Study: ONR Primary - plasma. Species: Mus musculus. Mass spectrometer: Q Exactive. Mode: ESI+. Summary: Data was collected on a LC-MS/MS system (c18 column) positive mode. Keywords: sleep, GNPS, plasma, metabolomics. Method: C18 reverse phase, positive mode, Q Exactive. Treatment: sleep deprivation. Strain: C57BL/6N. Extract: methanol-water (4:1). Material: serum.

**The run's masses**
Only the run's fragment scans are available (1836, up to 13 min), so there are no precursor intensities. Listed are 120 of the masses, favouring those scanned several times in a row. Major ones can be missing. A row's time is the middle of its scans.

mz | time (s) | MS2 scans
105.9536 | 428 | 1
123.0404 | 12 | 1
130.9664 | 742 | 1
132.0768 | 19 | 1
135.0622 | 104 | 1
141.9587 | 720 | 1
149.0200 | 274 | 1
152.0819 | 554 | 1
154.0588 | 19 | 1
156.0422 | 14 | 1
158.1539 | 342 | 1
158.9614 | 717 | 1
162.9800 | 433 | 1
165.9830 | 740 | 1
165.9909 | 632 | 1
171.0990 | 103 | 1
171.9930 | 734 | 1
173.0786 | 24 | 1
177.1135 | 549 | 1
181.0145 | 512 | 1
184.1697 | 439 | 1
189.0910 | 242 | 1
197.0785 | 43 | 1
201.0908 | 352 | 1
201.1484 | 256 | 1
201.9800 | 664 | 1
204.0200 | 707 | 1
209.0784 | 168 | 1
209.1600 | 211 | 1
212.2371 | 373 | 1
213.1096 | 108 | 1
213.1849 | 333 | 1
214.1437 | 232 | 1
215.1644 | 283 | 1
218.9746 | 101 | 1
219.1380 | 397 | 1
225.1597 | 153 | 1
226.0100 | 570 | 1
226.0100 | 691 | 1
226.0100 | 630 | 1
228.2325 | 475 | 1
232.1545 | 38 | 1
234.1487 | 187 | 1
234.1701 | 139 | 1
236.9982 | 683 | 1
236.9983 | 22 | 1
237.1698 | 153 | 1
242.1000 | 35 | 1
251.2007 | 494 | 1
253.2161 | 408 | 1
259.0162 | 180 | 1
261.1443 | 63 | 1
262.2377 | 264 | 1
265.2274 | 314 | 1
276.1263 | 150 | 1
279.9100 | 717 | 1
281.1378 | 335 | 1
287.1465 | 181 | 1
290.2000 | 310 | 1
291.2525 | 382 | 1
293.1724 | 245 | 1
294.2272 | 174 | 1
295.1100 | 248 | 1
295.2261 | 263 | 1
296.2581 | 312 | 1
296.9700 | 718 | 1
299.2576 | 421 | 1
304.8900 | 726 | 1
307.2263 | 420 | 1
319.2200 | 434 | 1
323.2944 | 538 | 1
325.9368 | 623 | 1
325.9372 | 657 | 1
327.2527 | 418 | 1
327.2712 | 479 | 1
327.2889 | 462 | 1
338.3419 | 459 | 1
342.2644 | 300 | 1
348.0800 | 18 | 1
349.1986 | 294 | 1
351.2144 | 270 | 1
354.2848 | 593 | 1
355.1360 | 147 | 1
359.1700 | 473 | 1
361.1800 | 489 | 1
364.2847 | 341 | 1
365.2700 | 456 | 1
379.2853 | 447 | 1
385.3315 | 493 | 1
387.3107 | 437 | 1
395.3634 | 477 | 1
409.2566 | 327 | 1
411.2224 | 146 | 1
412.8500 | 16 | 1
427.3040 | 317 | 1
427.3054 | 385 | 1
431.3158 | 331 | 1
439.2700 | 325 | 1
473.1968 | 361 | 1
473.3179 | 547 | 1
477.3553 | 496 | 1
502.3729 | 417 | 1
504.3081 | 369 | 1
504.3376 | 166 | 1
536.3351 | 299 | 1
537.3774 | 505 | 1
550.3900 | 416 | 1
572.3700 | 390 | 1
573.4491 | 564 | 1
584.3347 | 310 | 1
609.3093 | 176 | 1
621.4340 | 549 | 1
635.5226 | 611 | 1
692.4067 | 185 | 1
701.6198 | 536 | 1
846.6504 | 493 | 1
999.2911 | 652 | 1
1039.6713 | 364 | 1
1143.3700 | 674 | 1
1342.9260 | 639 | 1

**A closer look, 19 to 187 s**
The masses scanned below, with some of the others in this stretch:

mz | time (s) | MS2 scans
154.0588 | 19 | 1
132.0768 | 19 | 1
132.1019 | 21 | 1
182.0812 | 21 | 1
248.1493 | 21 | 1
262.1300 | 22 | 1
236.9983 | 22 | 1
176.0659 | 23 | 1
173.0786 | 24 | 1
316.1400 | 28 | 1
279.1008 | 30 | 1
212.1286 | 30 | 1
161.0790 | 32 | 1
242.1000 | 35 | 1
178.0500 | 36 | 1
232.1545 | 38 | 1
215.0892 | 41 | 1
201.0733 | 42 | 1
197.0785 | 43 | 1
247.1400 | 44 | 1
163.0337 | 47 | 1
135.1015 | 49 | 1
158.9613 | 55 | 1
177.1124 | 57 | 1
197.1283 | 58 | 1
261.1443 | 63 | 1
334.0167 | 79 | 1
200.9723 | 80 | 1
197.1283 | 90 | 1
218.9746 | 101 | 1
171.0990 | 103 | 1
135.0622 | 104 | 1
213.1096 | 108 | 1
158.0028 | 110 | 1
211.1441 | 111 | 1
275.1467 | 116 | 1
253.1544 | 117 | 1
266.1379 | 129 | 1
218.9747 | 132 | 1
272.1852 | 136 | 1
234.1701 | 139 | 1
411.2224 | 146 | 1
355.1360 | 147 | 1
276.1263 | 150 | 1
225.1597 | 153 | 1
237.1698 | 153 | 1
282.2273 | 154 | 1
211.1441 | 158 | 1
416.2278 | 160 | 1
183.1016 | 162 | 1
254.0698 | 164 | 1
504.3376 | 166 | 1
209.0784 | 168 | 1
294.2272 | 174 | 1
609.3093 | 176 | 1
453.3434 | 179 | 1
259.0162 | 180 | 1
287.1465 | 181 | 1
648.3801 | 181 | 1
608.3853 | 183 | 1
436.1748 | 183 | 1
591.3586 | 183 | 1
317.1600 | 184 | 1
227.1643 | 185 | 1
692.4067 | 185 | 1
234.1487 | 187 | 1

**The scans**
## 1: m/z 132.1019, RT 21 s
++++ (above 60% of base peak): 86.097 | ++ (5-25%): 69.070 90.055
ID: [M+H]+ of C6H13NO2; a weak lead is Leucine, CC(C)CC(N)C(=O)O or something close to it. (p = 0.55). Likely class: Carboxylic acids and derivatives.
Annotated peaks: 90.055 = C3H8NO2+ (C3H6 lost); 86.097 = C5H12N+ (CH2O2 lost); 69.070 = C5H9+ (CH5NO2 lost)

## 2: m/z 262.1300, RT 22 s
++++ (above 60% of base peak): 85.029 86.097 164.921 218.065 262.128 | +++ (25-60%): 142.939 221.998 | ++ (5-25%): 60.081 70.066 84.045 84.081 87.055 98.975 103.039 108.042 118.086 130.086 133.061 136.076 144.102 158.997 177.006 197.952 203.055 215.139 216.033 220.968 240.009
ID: Fragments with one fitting formula: 144.102 C7H14NO2+, 130.086 C6H12NO2+, 118.086 C5H12NO2+, 103.039 C4H7O3+, 87.055 C3H7N2O+, 86.097 C5H12N+, 85.029 C4H5O2+, 84.081 C5H10N+, 84.045 C4H6NO+, 70.066 C4H8N+, 60.081 C3H10N+. Commonly read as 86.097 (leucine or isoleucine immonium), 85.029 (the acylcarnitine marker), 84.081 (lysine or pipecolate immonium), though other structures fit.

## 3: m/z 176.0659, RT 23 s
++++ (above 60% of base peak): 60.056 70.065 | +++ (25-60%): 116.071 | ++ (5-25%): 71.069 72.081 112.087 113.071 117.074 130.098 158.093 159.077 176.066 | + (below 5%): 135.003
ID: Comes out with scan 1, and the two masses fit one molecule, C6H13NO2, as [M+H]+ there and [M+2Na-H]+ here. Without that clue: Ion formula probably C5H10N3O4+. Possibly formed in the source. (p = 0.77).
Annotated peaks: 176.066 = C5H10N3O4+ precursor; 72.081 = C4H10N+; 70.065 = C4H8N+

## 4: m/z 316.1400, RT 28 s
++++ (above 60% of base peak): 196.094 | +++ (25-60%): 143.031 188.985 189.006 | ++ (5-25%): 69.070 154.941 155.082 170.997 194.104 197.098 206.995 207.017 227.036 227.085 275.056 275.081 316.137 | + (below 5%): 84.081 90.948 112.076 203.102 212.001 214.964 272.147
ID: Fragments with one fitting formula: 155.082 C7H11N2O2+, 69.070 C5H9+.

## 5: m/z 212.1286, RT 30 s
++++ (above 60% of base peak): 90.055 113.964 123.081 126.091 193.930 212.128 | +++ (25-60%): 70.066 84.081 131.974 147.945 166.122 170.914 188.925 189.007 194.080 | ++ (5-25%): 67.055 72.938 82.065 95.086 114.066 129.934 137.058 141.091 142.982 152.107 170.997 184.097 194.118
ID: Ion formula probably C11H18NO3+.

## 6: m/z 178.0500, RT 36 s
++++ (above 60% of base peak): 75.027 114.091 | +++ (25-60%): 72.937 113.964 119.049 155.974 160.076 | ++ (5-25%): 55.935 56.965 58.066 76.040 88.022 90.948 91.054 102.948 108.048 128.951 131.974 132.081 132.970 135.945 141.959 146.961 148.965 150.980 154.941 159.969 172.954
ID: Ion formula probably C9H8NO3+. This ion alone may not settle the call. Much of the strong signal is not assigned to this ion.

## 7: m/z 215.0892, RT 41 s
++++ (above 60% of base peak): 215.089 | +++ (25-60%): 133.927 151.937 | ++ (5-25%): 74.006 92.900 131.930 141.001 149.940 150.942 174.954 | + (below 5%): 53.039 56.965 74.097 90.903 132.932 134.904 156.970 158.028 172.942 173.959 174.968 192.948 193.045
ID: Likely inorganic or metal-containing ion. (p = 0.80)

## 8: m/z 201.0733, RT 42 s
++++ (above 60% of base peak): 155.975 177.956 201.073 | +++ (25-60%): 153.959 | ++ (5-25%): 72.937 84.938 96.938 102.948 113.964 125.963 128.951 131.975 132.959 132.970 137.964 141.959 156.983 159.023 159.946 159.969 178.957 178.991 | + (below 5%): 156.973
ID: Likely inorganic or metal-containing ion. (p = 0.80)

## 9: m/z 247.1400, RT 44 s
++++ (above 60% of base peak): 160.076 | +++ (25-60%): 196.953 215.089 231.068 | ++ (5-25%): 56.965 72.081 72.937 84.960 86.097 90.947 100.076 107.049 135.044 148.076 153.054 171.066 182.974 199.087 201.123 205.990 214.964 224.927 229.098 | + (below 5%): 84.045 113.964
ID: Fragments with one fitting formula: 107.049 C7H7O+, 100.076 C5H10NO+, 86.097 C5H12N+, 72.081 C4H10N+. Commonly read as 86.097 (leucine or isoleucine immonium), though other structures fit.

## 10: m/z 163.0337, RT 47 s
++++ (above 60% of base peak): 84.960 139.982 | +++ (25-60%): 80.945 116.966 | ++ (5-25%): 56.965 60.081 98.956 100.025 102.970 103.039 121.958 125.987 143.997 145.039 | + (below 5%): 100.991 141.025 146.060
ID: Likely inorganic or metal-containing ion. (p = 0.80)

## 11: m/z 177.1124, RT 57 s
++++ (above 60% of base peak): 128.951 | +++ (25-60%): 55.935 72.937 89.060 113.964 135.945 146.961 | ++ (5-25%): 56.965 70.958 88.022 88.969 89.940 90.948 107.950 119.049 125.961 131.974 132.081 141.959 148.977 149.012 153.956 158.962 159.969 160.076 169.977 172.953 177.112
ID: Likely inorganic or metal-containing ion. (p = 0.80)

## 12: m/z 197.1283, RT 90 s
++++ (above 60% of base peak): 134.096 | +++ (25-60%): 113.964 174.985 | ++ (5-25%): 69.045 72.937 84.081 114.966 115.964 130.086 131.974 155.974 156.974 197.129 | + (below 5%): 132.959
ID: C10H17N2O2+; most likely C10H16N2O2 as [M+H]+. No structure assigned. A better scan would help confirm this. (p = 0.71).
Annotated peaks: 197.129 = C10H17N2O2+ precursor; 134.096 = C9H12N+ (CH5NO2 lost); 130.086 = C6H12NO2+ (C4H5N lost); 84.081 = C5H10N+; 69.045 = C3H5N2+

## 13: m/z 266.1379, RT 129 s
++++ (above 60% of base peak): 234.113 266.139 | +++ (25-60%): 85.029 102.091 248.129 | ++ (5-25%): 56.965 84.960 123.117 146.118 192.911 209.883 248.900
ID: Ion formula probably C14H20NO4+. A better scan would help confirm this. (p = 0.66).
Annotated peaks: 266.139 = C14H20NO4+ precursor; 248.129 = C14H18NO3+ (H2O lost); 234.113 = C13H16NO3+ (CH4O lost); 146.118 = C7H16NO2+; 123.117 = C9H15+; 102.091 = C5H12NO+; 85.029 = C4H5O2+

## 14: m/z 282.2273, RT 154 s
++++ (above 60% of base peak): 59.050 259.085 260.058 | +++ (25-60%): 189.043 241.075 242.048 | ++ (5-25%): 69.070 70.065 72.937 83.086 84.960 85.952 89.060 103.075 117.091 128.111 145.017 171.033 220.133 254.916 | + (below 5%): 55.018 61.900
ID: Fragments with one fitting formula: 70.065 C4H8N+, 69.070 C5H9+, 59.050 C3H7O+.

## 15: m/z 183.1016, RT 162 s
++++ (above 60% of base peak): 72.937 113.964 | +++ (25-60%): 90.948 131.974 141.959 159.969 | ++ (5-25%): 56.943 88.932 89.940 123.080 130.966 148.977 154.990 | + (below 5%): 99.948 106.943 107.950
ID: Likely inorganic or metal-containing ion. (p = 0.80)

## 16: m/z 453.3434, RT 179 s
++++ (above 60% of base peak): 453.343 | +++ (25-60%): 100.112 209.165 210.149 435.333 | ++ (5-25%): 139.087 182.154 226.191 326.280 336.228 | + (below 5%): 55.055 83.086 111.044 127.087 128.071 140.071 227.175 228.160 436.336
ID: Ion formula C24H45N4O4+; adduct and structure open. (p = 1.00).
Annotated peaks: 453.343 = C24H45N4O4+ precursor; 435.333 = C24H43N4O3+ (H2O lost); 336.228 = C18H30N3O3+; 326.280 = C18H36N3O2+; 228.160 = C12H22NO3+; 227.175 = C12H23N2O2+; 226.191 = C12H24N3O+; 210.149 = C12H20NO2+; 209.165 = C12H21N2O+; 182.154 = C11H20NO+; 140.071 = C7H10NO2+; 139.087 = C7H11N2O+; 128.071 = C6H10NO2+; 127.087 = C6H11N2O+; 111.044 = C6H7O2+; 100.112 = C6H14N+; 83.086 = C6H11+; 55.055 = C4H7+

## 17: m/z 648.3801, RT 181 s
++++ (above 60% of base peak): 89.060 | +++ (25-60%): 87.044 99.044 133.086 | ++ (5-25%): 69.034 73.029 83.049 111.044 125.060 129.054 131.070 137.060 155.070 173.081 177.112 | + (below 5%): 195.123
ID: C28H58NO15+; most likely C28H54O15 as [M+NH4]+. No structure assigned. (p = 0.96).
Annotated peaks: 195.123 = C8H19O5+; 177.112 = C8H17O4+; 173.081 = C8H13O4+; 155.070 = C8H11O3+; 137.060 = C8H9O2+; 133.086 = C6H13O3+; 131.070 = C6H11O3+; 129.054 = C6H9O3+; 125.060 = C7H9O2+; 111.044 = C6H7O2+; 99.044 = C5H7O2+; 89.060 = C4H9O2+; 87.044 = C4H7O2+; 83.049 = C5H7O+; 73.029 = C3H5O2+; 69.034 = C4H5O+
Ranked candidates for C28H54O15 [M+NH4]+: OCCOCCOCCOCCOCCOCCOC1COC2C(OCCOCCOCCOCCOCCO)COC12 (in silico), p=0.14; something else, p=0.86

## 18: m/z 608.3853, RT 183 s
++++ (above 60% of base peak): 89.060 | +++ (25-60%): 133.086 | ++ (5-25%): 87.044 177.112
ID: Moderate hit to HO-PEG13-OH, OCCOCCOCCOCCOCCOCCOCCOCCOCCOCCOCCOCCOCCO; C26H54O14 as [M+NH4]+. The formula is firmer than the structure.
Annotated peaks: 177.112 = C8H17O4+; 133.086 = C6H13O3+; 89.060 = C4H9O2+; 87.044 = C4H7O2+

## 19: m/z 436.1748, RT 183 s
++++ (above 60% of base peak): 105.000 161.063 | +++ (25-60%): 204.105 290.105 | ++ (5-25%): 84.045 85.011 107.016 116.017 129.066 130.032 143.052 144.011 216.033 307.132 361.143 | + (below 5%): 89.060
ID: C17H30N3O8S+; most likely C17H29N3O8S as [M+H]+. No structure assigned. (p = 0.98). Likely class: Carboxylic acids and derivatives.
Annotated peaks: 361.143 = C15H25N2O6S+ (C2H5NO2 lost); 307.132 = C12H23N2O5S+; 290.105 = C12H20NO5S+; 216.033 = C8H10NO4S+; 204.105 = C9H18NO2S+; 161.063 = C7H13O2S+; 144.011 = C5H6NO2S+; 143.052 = C7H11OS+; 130.032 = C5H8NOS+; 129.066 = C5H9N2O2+; 116.017 = C4H6NOS+; 107.016 = C3H7O2S+; 105.000 = C3H5O2S+; 89.060 = C4H9O2+; 85.011 = C4H5S+; 84.045 = C4H6NO+
Ranked candidates for C17H29N3O8S [M+H]+: CCCCOC(=O)CCSCC(NC(=O)CCC(N)C(=O)O)C(=O)NCC(=O)O (in silico), p=0.22; something else, p=0.78

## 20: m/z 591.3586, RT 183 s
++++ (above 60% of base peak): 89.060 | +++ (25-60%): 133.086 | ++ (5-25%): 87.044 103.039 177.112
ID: Appears at about the same time as scan 18, and the two masses fit one molecule, C26H54O14, as [M+NH4]+ there and [M+H]+ here. HO-PEG13-OH, OCCOCCOCCOCCOCCOCCOCCOCCOCCOCCOCCOCCOCCO; C26H54O14, [M+H]+. No standard was run. (p = 0.96).
Annotated peaks: 177.112 = C8H17O4+; 133.086 = C6H13O3+; 103.039 = C4H7O3+; 89.060 = C4H9O2+; 87.044 = C4H7O2+
Ranked candidates for C26H54O14 [M+H]+: HO-PEG13-OH, OCCOCCOCCOCCOCCOCCOCCOCCOCCOCCOCCOCCOCCO, p=0.96; something else, p=0.04

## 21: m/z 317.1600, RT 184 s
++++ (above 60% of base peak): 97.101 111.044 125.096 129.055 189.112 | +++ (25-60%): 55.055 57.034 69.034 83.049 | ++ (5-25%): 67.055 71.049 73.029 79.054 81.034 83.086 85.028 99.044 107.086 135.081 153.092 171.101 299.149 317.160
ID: Ion formula C15H25O7+; adduct and structure open. (p = 0.99).
Annotated peaks: 317.160 = C15H25O7+ precursor; 299.149 = C15H23O6+ (H2O lost); 189.112 = C9H17O4+; 171.101 = C9H15O3+; 153.092 = C9H13O2+; 135.081 = C9H11O+; 129.055 = C6H9O3+; 125.096 = C8H13O+; 111.044 = C6H7O2+; 107.086 = C8H11+; 99.044 = C5H7O2+; 97.101 = C7H13+; 85.028 = C4H5O2+; 83.086 = C6H11+; 83.049 = C5H7O+; 81.034 = C5H5O+; 79.054 = C6H7+; 73.029 = C3H5O2+; 71.049 = C4H7O+; 69.034 = C4H5O+; 67.055 = C5H7+; 57.034 = C3H5O+; 55.055 = C4H7+

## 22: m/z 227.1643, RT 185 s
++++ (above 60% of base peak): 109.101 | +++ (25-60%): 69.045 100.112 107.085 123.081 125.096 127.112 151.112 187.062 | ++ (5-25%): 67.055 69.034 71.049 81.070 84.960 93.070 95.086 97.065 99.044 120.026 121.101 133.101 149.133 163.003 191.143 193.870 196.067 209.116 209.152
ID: Ion formula C13H23O3+; adduct and structure open. (p = 0.99).
Annotated peaks: 191.143 = C13H19O+ (2 H2O lost); 151.112 = C10H15O+ (C3H8O2 lost); 149.133 = C11H17+ (C2H6O3 lost); 133.101 = C10H13+; 127.112 = C8H15O+; 125.096 = C8H13O+; 123.081 = C8H11O+; 121.101 = C9H13+; 109.101 = C8H13+; 107.085 = C8H11+; 99.044 = C5H7O2+; 97.065 = C6H9O+; 95.086 = C7H11+; 93.070 = C7H9+; 81.070 = C6H9+; 71.049 = C4H7O+; 69.034 = C4H5O+; 67.055 = C5H7+

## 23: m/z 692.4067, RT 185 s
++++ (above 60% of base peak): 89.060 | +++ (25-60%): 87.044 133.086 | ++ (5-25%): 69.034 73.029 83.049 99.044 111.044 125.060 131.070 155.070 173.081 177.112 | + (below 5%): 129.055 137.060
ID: C30H62NO16+; most likely C30H58O16 as [M+NH4]+. No structure assigned. (p = 0.97).
Annotated peaks: 177.112 = C8H17O4+; 173.081 = C8H13O4+; 155.070 = C8H11O3+; 137.060 = C8H9O2+; 133.086 = C6H13O3+; 131.070 = C6H11O3+; 129.055 = C6H9O3+; 125.060 = C7H9O2+; 111.044 = C6H7O2+; 99.044 = C5H7O2+; 89.060 = C4H9O2+; 87.044 = C4H7O2+; 83.049 = C5H7O+; 73.029 = C3H5O2+; 69.034 = C4H5O+

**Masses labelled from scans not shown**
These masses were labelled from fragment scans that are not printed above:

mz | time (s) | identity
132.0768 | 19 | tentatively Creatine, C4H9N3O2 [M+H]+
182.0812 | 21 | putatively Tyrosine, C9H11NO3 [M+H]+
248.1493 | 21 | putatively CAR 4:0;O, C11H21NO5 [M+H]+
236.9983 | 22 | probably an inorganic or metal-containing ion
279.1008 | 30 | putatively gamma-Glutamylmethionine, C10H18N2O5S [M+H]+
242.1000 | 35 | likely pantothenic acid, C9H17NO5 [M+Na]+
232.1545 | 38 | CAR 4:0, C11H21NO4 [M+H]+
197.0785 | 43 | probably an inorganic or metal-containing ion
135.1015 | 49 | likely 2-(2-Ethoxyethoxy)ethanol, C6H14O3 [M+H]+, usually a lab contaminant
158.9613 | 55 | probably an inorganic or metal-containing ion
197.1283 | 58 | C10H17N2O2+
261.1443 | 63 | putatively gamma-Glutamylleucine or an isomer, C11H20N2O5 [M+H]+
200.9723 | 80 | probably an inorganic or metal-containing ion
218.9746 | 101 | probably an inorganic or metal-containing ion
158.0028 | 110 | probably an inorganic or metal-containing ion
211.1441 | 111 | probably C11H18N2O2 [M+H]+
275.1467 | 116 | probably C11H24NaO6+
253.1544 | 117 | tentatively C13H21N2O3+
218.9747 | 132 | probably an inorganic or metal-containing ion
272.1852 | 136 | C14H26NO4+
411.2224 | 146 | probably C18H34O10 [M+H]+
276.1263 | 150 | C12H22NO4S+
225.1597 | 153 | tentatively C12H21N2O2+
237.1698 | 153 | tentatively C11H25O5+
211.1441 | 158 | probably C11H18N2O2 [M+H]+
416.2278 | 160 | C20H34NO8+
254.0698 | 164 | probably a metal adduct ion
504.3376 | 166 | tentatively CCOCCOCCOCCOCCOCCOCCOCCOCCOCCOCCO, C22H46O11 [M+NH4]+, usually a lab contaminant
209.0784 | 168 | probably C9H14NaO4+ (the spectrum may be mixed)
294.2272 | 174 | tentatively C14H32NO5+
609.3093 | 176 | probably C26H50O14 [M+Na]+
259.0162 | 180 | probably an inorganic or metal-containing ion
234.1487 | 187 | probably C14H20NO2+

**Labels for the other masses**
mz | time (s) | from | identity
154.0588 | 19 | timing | probably [M+Na]+ of the molecule that gives 132.0768 (tentatively Creatine)
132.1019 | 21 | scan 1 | tentatively Leucine or an isomer, C6H13NO2 [M+H]+
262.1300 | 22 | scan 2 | unassigned
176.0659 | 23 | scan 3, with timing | tentatively C5H10N3O4+, though it may just be [M+2Na-H]+ of the molecule that gives 132.1019 (tentatively Leucine or an isomer)
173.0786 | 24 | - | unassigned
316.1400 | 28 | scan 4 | unassigned
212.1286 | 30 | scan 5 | tentatively C11H18NO3+
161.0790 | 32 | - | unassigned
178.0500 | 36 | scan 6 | tentatively C9H8NO3+ (the spectrum may be mixed)
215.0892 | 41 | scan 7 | probably an inorganic or metal-containing ion
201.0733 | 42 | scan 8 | probably an inorganic or metal-containing ion
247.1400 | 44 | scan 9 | unassigned
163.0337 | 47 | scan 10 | probably an inorganic or metal-containing ion
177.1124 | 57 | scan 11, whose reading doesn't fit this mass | unassigned
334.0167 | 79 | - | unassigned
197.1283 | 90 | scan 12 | probably C10H16N2O2 [M+H]+
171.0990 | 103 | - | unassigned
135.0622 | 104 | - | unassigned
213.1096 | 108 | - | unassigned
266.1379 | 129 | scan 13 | tentatively C14H20NO4+
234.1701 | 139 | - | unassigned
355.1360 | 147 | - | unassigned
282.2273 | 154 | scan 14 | unassigned
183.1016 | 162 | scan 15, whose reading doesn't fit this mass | unassigned
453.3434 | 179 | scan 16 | C24H45N4O4+
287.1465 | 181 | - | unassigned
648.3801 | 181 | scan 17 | probably C28H54O15 [M+NH4]+
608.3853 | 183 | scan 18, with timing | probably [M+NH4]+ of the molecule that gives 591.3586 (HO-PEG13-OH), usually a lab contaminant
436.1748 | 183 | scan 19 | probably C17H29N3O8S [M+H]+
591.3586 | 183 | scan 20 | HO-PEG13-OH, C26H54O14 [M+H]+, usually a lab contaminant
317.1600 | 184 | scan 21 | C15H25O7+
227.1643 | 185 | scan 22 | C13H23O3+
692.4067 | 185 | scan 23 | probably C30H58O16 [M+NH4]+

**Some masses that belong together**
- At 19 s, 2 masses probably come from one molecule, tentatively Creatine (C4H9N3O2): 132.0768 [M+H]+ and 154.0588 [M+Na]+.
- At 183 s, 2 masses probably come from one molecule, HO-PEG13-OH (C26H54O14), usually a lab contaminant: 591.3586 [M+H]+ and 608.3853 [M+NH4]+.